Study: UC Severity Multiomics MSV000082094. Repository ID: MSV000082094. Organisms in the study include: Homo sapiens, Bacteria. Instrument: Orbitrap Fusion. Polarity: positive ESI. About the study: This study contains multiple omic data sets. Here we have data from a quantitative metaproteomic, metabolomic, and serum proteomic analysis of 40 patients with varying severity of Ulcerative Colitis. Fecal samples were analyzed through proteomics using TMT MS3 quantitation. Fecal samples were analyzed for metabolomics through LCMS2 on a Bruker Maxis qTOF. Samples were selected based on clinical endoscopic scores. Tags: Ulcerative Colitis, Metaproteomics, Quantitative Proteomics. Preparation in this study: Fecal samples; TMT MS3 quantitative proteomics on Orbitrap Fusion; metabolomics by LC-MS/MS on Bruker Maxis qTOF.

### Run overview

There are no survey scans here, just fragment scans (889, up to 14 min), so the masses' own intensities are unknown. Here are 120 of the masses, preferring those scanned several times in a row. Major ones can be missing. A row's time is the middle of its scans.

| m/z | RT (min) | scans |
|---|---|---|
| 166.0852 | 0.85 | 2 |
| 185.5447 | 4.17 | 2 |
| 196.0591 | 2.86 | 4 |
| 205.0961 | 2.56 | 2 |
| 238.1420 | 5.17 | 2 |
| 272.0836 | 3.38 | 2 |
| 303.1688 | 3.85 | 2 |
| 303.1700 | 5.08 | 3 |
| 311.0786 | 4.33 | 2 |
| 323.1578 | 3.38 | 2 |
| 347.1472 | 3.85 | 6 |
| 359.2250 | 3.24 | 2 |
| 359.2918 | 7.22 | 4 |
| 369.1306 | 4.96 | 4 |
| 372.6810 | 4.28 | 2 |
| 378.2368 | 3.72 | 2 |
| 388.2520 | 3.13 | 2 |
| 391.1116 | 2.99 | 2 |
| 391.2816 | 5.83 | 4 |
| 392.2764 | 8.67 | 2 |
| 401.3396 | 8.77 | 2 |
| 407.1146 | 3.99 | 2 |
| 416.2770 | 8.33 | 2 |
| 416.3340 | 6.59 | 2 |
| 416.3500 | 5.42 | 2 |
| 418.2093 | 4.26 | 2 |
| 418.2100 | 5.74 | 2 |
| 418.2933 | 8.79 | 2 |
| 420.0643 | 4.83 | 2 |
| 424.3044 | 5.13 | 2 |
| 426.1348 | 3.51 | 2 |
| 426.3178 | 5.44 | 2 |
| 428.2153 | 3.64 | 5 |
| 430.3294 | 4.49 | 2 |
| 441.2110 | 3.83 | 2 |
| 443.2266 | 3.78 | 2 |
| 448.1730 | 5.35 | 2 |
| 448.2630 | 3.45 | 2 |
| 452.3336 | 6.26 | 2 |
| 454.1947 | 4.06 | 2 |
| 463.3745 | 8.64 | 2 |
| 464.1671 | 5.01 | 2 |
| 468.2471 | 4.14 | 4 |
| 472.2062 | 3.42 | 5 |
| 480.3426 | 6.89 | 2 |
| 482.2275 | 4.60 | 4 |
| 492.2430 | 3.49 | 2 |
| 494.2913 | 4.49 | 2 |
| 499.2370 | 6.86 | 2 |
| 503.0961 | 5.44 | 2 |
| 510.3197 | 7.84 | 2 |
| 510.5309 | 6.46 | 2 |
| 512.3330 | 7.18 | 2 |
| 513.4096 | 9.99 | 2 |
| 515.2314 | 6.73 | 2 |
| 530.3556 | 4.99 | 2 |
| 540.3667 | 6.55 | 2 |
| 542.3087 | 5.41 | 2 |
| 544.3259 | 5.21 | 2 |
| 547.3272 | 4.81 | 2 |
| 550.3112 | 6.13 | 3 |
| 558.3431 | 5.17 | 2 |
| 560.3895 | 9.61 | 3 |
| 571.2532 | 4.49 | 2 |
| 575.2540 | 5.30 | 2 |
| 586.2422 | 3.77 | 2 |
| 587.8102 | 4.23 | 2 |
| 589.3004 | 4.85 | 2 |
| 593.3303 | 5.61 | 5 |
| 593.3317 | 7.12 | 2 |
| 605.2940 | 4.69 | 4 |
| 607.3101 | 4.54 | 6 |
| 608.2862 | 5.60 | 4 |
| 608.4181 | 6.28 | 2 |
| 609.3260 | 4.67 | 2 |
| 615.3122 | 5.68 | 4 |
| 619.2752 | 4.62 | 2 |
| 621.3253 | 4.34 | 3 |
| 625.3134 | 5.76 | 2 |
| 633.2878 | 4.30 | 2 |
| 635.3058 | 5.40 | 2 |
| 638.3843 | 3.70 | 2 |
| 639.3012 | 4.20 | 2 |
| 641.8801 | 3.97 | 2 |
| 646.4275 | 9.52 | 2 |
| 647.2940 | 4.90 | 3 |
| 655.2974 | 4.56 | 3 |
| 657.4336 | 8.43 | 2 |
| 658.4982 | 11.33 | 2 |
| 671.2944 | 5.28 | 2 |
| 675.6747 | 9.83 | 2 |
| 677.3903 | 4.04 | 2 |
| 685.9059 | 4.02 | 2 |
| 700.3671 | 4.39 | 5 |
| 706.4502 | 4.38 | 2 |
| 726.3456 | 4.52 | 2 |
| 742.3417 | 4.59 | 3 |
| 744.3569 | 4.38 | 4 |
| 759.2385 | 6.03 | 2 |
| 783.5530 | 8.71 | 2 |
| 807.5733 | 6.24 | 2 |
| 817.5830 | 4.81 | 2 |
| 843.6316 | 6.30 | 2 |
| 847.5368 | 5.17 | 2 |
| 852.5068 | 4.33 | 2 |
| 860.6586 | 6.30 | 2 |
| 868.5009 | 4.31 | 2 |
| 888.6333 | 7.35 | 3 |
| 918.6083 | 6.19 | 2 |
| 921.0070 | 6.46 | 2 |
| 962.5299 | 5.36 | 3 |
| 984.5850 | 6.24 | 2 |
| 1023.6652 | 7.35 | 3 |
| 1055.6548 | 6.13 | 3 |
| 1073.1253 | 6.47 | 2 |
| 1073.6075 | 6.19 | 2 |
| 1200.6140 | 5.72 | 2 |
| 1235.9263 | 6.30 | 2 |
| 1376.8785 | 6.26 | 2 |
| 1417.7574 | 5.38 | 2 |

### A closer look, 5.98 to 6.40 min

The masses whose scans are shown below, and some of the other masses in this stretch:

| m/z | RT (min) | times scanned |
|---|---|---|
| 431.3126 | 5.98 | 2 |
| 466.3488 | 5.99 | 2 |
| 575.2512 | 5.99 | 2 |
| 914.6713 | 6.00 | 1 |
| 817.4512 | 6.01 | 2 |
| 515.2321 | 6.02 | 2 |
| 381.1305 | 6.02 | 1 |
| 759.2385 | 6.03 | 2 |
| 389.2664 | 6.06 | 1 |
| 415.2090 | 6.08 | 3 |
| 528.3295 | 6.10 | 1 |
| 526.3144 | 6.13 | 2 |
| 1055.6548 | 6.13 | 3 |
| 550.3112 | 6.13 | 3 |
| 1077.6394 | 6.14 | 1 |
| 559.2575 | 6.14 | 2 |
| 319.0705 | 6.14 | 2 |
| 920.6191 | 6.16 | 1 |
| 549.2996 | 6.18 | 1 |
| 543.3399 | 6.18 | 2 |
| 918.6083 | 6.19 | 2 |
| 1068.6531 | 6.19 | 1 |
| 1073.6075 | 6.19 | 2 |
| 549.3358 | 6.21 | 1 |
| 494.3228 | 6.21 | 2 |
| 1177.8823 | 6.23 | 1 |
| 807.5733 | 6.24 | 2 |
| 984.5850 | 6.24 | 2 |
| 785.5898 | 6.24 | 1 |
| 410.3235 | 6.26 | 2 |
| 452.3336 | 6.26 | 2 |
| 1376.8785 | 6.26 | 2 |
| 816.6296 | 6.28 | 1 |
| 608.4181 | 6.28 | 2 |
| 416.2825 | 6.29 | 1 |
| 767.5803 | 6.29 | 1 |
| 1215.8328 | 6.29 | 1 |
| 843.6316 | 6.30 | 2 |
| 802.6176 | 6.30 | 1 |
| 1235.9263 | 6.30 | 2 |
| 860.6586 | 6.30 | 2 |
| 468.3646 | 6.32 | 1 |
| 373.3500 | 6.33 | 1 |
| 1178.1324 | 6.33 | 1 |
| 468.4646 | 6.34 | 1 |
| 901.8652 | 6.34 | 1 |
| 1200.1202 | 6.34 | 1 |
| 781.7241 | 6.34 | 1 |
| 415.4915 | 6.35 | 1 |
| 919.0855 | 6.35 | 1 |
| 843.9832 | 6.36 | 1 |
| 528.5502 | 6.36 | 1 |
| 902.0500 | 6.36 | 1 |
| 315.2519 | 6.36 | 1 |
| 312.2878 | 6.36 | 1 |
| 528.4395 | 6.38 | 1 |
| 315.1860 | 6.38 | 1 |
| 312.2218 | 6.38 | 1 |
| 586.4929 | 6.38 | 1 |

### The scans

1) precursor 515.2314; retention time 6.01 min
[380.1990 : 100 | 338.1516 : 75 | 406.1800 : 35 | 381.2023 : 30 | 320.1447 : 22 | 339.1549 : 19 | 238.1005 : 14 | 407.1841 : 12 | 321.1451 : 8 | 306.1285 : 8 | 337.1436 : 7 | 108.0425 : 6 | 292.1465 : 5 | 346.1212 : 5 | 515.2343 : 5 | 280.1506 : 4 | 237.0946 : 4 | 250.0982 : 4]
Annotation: Assigned ions: 346.1212 C22H17FNO2+, 337.1436 C21H21O4+, 238.1005 C16H13FN+. C31H32FN2O4+; most likely C31H31FN2O4 as [M+H]+. No structure assigned.
Possible structures for C31H31FN2O4 [M+H]+ (probability):
- CC(C)c1c(C(=O)Nc2ccc(O)cc2)c(-c2ccccc2)c(-c2ccc(F)cc2)n1CCCCC(=O)O (in silico) 0.16
- something else 0.84

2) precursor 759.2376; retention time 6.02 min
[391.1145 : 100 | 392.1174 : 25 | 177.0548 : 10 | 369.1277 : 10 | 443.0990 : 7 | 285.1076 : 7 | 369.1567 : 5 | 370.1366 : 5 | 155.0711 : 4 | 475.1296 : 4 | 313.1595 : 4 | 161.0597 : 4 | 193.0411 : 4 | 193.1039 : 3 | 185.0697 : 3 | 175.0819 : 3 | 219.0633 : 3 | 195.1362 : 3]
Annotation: Fragments: 475.1296 C32H20NaO3+, 285.1076 C15H18NaO4+, 177.0548 C10H9O3+, 155.0711 C8H11O3+. Composition C42H40NaO12+; not identified further. Class: Diarylheptanoids.

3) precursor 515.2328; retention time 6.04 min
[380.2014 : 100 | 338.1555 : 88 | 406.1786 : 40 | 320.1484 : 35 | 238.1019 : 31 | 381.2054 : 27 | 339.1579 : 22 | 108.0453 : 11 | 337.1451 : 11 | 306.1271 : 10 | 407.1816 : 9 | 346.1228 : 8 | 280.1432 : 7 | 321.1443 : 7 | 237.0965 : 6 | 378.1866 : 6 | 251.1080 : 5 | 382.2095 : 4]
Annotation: Assigned product ions: 346.1228 C22H17FNO2+, 238.1019 C16H13FN+. C31H32FN2O4+; most likely C31H31FN2O4 as [M+H]+. No structure assigned.
Possible structures for C31H31FN2O4 [M+H]+ (probability):
- CC(C)c1c(C(=O)Nc2ccc(O)cc2)c(-c2ccccc2)c(-c2ccc(F)cc2)n1CCCCC(=O)O (in silico) 0.16
- something else 0.84

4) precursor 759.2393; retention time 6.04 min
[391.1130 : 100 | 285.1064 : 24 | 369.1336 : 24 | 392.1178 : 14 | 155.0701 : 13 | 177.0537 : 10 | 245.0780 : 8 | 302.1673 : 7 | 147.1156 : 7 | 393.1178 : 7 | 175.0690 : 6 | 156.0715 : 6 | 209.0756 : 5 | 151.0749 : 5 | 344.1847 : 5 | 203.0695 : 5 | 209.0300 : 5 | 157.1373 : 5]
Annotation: Composition C42H40NaO12+; not identified further. A better scan would help confirm this.

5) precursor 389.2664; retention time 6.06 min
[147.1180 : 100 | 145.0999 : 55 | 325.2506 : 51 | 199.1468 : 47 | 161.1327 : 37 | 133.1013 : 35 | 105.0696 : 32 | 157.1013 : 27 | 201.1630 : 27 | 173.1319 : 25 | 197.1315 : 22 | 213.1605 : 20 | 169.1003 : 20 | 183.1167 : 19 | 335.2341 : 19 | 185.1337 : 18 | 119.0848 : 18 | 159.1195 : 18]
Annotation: Composition C24H37O4+; not identified further. Class: Steroids and steroid derivatives.

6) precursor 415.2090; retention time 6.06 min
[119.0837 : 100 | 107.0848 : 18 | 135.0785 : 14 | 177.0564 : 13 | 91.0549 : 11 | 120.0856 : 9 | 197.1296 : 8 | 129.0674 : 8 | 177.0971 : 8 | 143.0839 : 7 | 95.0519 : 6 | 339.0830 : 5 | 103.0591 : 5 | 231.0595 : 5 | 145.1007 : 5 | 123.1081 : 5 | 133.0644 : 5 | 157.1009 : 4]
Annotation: C24H31O6+; most likely C24H30O6 as [M+H]+. No structure assigned.

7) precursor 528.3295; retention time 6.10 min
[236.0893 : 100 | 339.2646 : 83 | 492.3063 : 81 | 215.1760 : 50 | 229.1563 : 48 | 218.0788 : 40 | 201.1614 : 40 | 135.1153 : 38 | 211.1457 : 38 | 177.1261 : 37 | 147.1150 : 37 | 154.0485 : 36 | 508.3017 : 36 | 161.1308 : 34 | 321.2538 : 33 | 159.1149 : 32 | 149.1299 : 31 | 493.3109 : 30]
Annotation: Fragment formulas: 339.2646 C24H35O+, 236.0893 C12H14NO4+. Composition C31H46NO6+; not identified further. Class: Steroids and steroid derivatives.

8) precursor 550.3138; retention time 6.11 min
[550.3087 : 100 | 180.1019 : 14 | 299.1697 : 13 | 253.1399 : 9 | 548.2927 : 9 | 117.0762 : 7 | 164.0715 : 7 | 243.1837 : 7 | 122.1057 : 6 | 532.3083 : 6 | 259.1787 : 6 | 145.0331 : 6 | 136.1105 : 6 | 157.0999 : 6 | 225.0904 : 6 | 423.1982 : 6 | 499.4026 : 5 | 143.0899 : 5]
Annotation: Losses from the precursor: H2O to 532.3083. C31H45NNaO6+; most likely C31H45NO6 as [M+Na]+. No structure assigned. Class: Steroids and steroid derivatives. This ion alone may not settle the call.

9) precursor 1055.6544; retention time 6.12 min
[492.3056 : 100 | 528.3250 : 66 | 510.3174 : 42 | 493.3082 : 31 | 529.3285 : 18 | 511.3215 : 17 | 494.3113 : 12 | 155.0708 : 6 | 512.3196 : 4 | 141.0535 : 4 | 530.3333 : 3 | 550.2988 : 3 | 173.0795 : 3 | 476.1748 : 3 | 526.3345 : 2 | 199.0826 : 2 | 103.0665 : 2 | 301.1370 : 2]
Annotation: Appears at about the same time as scan 8, and the two masses fit one molecule, C31H45NO6, as [M+Na]+ there and [2M+H]+ here. That would make the ion C62H91N2O12+.

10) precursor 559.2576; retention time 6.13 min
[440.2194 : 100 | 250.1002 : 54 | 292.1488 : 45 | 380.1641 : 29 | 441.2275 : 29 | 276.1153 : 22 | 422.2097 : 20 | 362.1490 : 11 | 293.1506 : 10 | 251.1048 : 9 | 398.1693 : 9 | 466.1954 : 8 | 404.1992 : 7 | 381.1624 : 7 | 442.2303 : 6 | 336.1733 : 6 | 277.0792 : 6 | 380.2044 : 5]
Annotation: Assigned ions: 466.1954 C30H28NO4+, 380.2044 C24H27FNO2+, 292.1488 C20H19FN+, 277.0792 C13H13N2O5+, 250.1002 C17H13FN+. C33H36FN2O5+; most likely C33H35FN2O5 as [M+H]+. No structure assigned. Class: Pyrroles.

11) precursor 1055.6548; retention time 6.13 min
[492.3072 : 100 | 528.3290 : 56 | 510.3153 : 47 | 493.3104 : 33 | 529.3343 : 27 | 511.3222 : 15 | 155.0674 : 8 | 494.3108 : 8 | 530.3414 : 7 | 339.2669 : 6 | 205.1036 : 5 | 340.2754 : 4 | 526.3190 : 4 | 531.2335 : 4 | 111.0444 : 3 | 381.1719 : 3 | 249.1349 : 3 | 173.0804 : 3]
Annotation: Appears at about the same time as scan 8, and together they fit one molecule, C31H45NO6, as [M+Na]+ there and [2M+H]+ here. So this ion is probably C62H91N2O12+.

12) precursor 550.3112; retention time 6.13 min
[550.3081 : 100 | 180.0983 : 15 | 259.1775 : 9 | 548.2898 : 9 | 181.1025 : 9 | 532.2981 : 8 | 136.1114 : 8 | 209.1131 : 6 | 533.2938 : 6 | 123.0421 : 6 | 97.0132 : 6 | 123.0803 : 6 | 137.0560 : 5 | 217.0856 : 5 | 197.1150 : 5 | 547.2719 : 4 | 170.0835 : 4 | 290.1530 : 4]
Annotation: C31H45NNaO6+; most likely C31H45NO6 as [M+Na]+. No structure assigned. Class: Steroids and steroid derivatives. This ion alone may not settle the call.

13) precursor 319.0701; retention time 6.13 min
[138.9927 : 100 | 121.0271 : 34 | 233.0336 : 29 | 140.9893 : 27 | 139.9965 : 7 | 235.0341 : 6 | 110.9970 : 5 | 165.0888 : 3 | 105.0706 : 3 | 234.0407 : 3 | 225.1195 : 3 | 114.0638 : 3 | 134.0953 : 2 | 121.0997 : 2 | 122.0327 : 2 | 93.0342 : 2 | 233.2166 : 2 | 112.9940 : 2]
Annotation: C17H15ClO4, seen as [M+H]+. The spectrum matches Fenofibric acid, CC(C)(Oc1ccc(C(=O)c2ccc(Cl)cc2)cc1)C(=O)O (MSI level 2). Class: Benzenoids / Benzene and substituted derivatives.

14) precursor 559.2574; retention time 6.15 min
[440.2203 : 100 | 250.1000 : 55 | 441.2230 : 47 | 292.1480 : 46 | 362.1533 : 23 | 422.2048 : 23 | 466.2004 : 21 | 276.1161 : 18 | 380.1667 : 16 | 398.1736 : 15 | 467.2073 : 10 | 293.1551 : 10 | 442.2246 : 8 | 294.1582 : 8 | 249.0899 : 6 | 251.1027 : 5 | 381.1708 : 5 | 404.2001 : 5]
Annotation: Fragments: 292.1480 C20H19FN+, 276.1161 C19H15FN+, 250.1000 C17H13FN+. C33H36FN2O5+; most likely C33H35FN2O5 as [M+H]+. No structure assigned. Class: Pyrroles.

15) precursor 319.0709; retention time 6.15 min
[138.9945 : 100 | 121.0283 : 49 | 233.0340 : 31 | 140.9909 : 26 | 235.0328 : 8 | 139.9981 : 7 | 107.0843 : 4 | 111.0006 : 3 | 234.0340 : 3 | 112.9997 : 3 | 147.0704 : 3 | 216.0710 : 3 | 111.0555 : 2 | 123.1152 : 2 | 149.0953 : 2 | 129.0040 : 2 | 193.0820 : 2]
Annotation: Assigned ions: 233.0340 C13H10ClO2+, 138.9945 C7H4ClO+, 121.0283 C7H5O2+. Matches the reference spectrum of Fenofibric acid. Formula C17H15ClO4, ion [M+H]+, structure c1cc(Cl)ccc1C(=O)c1ccc(OC(C)(C)C(=O)O)cc1. Compound class: Benzenoids > Benzene and substituted derivatives.

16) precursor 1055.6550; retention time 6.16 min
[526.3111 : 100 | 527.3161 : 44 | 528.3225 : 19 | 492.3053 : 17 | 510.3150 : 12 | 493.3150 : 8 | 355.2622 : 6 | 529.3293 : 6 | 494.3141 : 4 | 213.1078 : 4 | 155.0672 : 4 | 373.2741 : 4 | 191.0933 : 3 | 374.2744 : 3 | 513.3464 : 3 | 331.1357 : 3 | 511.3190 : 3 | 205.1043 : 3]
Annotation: Comes out with scan 8, and the two masses fit one molecule, C31H45NO6, as [M+Na]+ there and [2M+H]+ here. That would make the ion C62H91N2O12+.

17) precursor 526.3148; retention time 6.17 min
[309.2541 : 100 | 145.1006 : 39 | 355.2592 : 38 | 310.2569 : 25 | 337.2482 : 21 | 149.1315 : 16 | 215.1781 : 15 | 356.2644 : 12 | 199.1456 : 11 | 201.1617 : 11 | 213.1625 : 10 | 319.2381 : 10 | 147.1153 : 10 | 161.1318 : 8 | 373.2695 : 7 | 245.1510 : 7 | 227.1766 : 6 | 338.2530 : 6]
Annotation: Peaks explained: 355.2592 C24H35O2+, 309.2541 C23H33+, 149.1315 C11H17+, 145.1006 C11H13+. Precursor ion composition C28H48NO6S+; no structure assigned.

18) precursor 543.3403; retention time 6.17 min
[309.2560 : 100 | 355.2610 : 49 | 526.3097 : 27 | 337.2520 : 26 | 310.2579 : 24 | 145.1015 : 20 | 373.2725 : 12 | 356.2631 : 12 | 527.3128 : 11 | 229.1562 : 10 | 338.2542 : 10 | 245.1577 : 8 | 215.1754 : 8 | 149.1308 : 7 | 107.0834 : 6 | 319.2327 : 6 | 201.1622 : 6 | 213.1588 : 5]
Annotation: Assigned product ions: 526.3097 C31H44NO6+, 373.2725 C24H37O3+, 337.2520 C24H33O+, 309.2560 C23H33+, 215.1754 C11H23N2O2+, 145.1015 C11H13+. Ion formula probably C31H47N2O6+.
Possible structures for C31H43NO6 [M+NH4]+ (probability):
- Cc1ccc(OC(=O)CCC(C)C2CCC3C4CCC5CC(O)CCC5(C)C4CC(=O)C23C)c([N+](=O)[O-])c1 (in silico) 0.06
- CC(CCC(=O)Nc1ccc(O)c(C(=O)O)c1)C1CCC2C3CCC4CC(O)CCC4(C)C3CC(=O)C12C (in silico) 0.04
- something else 0.90

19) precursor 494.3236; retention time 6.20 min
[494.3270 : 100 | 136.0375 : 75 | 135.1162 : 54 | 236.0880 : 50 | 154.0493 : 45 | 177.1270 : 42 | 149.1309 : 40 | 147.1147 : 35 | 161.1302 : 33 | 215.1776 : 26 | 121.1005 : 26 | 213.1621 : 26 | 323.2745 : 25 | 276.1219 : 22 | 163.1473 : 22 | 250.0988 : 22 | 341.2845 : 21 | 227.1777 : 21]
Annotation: Fragment formulas: 154.0493 C7H8NO3+, 136.0375 C7H6NO2+, 135.1162 C10H15+. Ion formula probably C31H44NO4+. Class: Steroids and steroid derivatives.

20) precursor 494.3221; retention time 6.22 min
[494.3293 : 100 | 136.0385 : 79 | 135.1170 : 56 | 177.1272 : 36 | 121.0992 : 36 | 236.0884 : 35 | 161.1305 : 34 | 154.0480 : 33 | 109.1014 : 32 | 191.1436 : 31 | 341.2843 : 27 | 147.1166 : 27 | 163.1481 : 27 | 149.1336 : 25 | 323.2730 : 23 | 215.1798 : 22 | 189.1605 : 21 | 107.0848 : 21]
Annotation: Peaks explained: 177.1272 C12H17O+, 136.0385 C7H6NO2+, 135.1170 C10H15+. Ion formula probably C31H44NO4+. Class: Steroids and steroid derivatives.

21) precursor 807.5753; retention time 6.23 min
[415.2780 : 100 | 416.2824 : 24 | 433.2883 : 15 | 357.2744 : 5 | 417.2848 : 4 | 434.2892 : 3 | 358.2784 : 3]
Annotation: Composition C48H80NaO8+; not identified further. Class: Steroids and steroid derivatives.

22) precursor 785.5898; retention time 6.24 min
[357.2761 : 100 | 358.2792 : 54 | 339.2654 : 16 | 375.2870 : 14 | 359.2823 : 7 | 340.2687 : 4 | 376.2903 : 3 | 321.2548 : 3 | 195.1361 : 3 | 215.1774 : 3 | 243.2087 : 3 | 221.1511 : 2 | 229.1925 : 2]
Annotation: Fragment formulas: 375.2870 C24H39O3+, 357.2761 C24H37O2+, 339.2654 C24H35O+. Composition C48H81O8+; not identified further. Class: Steroids and steroid derivatives.

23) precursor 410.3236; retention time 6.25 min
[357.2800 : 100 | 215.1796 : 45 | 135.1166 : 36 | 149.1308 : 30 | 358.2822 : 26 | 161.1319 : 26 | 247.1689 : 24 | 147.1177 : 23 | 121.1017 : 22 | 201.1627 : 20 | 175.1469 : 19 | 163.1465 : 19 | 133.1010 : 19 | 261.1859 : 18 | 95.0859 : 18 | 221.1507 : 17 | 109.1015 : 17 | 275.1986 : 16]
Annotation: Assigned product ions: 357.2800 C24H37O2+, 215.1796 C16H23+, 135.1166 C10H15+. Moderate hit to Deoxycholic acid, CC(CCC(=O)O)C1CCC2C3CCC4CC(O)CCC4(C)C3CC(O)C12C; C24H40O4 as [M+NH4]+. The formula is firmer than the structure. Could also be ChenoDeoxyCholic acid (CC(CCC(=O)O)C1CCC2C3C(O)CC4CC(O)CCC4(C)C3CCC12C). Class: Lipids and lipid-like molecules / Steroids and steroid derivatives.

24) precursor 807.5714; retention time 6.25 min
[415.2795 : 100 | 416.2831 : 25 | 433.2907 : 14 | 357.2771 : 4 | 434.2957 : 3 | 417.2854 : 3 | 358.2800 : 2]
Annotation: Elutes with scan 23, and together they fit one molecule, C24H40O4, as [M+NH4]+ there and [2M+Na]+ here. So this ion is probably C48H80NaO8+.

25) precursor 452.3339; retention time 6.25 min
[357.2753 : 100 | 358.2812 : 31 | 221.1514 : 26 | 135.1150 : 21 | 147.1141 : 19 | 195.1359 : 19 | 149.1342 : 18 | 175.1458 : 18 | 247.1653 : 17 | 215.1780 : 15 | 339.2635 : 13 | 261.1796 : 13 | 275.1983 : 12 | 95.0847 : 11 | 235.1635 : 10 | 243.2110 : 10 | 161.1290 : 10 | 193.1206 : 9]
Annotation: C26H46NO5+; most likely C26H42O5 as [M+NH4]+. No structure assigned. Class: Steroids and steroid derivatives. A better scan would help confirm this.
Possible structures for C26H42O5 [M+NH4]+ (probability):
- CC(=O)OC1CCC2(C)C(C1)CC(O)C1C2CCC2(C)C(C(C)CCC(=O)O)CCC12 0.07
- CC(=O)OC1CC2CC(O)CCC2(C)C2CCC3(C)C(C(C)CCC(=O)O)CCC3C12 0.05
- CC(=O)OC1CC2C(CCC3CC(O)CCC32C)C2CCC(C(C)CCC(=O)O)C12C 0.03
- something else 0.85

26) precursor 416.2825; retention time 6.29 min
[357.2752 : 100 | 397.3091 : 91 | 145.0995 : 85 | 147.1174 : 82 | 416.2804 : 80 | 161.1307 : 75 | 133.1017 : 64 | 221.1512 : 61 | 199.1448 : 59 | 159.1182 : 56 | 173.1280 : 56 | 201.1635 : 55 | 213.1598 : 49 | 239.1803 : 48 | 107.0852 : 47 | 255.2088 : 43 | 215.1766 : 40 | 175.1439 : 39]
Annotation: Low-mass fragments fit 133.1017 C10H13+, 107.0852 C8H11+.

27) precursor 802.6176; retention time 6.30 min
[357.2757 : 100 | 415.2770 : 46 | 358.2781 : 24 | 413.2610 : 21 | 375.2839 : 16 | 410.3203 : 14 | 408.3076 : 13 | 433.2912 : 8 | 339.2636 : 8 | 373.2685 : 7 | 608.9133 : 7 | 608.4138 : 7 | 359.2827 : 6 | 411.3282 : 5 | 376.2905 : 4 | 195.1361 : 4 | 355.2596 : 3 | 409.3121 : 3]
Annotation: Comes out with scan 23, and together they fit one molecule, C24H40O4, as [M+NH4]+ there and [2M+NH4]+ here. That would make the ion C48H84NO8+.

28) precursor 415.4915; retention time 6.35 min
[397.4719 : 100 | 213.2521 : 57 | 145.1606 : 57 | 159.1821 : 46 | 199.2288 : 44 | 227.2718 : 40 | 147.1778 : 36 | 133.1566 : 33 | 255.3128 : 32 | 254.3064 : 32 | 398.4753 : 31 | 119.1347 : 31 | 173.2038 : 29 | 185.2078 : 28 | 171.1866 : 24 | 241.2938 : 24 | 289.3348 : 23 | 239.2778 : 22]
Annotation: Low-mass fragments fit 171.1866 C10H23N2+.

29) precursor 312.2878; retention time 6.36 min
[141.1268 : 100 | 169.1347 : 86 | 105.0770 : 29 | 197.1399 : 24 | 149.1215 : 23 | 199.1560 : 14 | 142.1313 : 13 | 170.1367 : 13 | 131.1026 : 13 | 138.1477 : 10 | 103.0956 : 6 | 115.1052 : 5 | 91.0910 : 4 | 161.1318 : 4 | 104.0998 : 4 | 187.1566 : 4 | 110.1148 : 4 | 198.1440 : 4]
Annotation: Peaks explained: 161.1318 C12H17+, 141.1268 C9H17O+. Ion formula probably C19H38NO2+.

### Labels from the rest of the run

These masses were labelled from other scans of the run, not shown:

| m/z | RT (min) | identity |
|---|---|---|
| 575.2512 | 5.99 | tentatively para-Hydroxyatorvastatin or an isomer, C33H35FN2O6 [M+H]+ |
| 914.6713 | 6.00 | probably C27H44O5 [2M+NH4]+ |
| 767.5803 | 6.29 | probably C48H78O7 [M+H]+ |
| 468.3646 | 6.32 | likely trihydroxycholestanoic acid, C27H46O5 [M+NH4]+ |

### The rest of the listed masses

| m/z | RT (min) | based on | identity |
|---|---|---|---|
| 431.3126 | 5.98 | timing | probably [M+H-H2O]+ of the molecule that gives 914.6713 (C27H44O5) |
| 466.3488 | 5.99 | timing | probably [M+NH4]+ of the molecule that gives 914.6713 (C27H44O5) |
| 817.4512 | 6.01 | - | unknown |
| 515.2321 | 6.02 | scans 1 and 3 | probably C31H31FN2O4 [M+H]+ |
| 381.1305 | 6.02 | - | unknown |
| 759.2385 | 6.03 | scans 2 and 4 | C42H40NaO12+ |
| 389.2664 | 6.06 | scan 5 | C24H37O4+ |
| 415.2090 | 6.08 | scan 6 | probably C24H30O6 [M+H]+ |
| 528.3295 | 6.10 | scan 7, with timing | probably [M+H]+ of the molecule that gives 550.3112 (C31H45NO6) |
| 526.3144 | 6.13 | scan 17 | C28H48NO6S+ |
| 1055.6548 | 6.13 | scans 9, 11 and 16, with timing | probably [2M+H]+ of the molecule that gives 550.3112 (C31H45NO6) |
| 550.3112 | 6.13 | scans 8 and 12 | probably C31H45NO6 [M+Na]+ |
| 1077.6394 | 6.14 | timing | probably [2M+Na]+ of the molecule that gives 550.3112 (C31H45NO6) |
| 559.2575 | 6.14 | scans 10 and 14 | probably C33H35FN2O5 [M+H]+ |
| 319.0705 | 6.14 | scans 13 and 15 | putatively Fenofibric acid, C17H15ClO4 [M+H]+ |
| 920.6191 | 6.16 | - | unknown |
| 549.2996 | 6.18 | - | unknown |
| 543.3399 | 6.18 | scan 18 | tentatively C31H47N2O6+ |
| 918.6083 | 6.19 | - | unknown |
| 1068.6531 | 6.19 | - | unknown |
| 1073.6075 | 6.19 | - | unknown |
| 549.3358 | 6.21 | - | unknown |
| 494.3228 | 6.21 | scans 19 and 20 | tentatively C31H44NO4+ |
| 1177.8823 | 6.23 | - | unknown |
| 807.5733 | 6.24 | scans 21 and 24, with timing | probably [2M+Na]+ of the molecule that gives 410.3235 (tentatively Deoxycholic acid or an isomer) |
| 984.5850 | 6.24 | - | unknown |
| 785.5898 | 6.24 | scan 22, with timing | probably [2M+H]+ of the molecule that gives 410.3235 (tentatively Deoxycholic acid or an isomer) |
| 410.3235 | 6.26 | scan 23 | tentatively Deoxycholic acid or an isomer, C24H40O4 [M+NH4]+ |
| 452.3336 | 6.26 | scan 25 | probably C26H42O5 [M+NH4]+ |
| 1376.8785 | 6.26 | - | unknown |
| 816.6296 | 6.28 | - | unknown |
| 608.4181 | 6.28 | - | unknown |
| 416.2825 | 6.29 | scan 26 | unknown |
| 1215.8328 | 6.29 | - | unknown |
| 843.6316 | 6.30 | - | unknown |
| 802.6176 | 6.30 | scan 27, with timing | probably [2M+NH4]+ of the molecule that gives 410.3235 (tentatively Deoxycholic acid or an isomer) |
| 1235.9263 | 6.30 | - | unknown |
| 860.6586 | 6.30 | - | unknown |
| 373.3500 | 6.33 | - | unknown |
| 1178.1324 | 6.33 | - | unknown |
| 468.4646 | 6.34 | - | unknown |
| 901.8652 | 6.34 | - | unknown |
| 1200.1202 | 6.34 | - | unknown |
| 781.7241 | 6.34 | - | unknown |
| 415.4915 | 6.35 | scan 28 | unknown |
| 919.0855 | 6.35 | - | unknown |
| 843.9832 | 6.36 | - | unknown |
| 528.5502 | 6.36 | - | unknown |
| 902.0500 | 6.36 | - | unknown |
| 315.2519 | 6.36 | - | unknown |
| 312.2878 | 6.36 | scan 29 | tentatively C19H38NO2+ |
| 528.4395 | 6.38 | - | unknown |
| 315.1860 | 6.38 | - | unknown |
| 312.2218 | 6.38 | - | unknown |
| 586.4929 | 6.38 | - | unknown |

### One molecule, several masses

- At 6.00 min, 3 masses probably come from one molecule, C27H44O5: 914.6713 [2M+NH4]+, 466.3488 [M+NH4]+ and 431.3126 [M+H-H2O]+.
- At 6.13 min, 4 masses probably come from one molecule, C31H45NO6: 550.3112 [M+Na]+, 528.3295 [M+H]+, 1055.6548 [2M+H]+ and 1077.6394 [2M+Na]+.
- At 6.26 min, 4 masses probably come from one molecule, tentatively Deoxycholic acid or an isomer (C24H40O4): 410.3235 [M+NH4]+, 785.5898 [2M+H]+, 807.5733 [2M+Na]+ and 802.6176 [2M+NH4]+.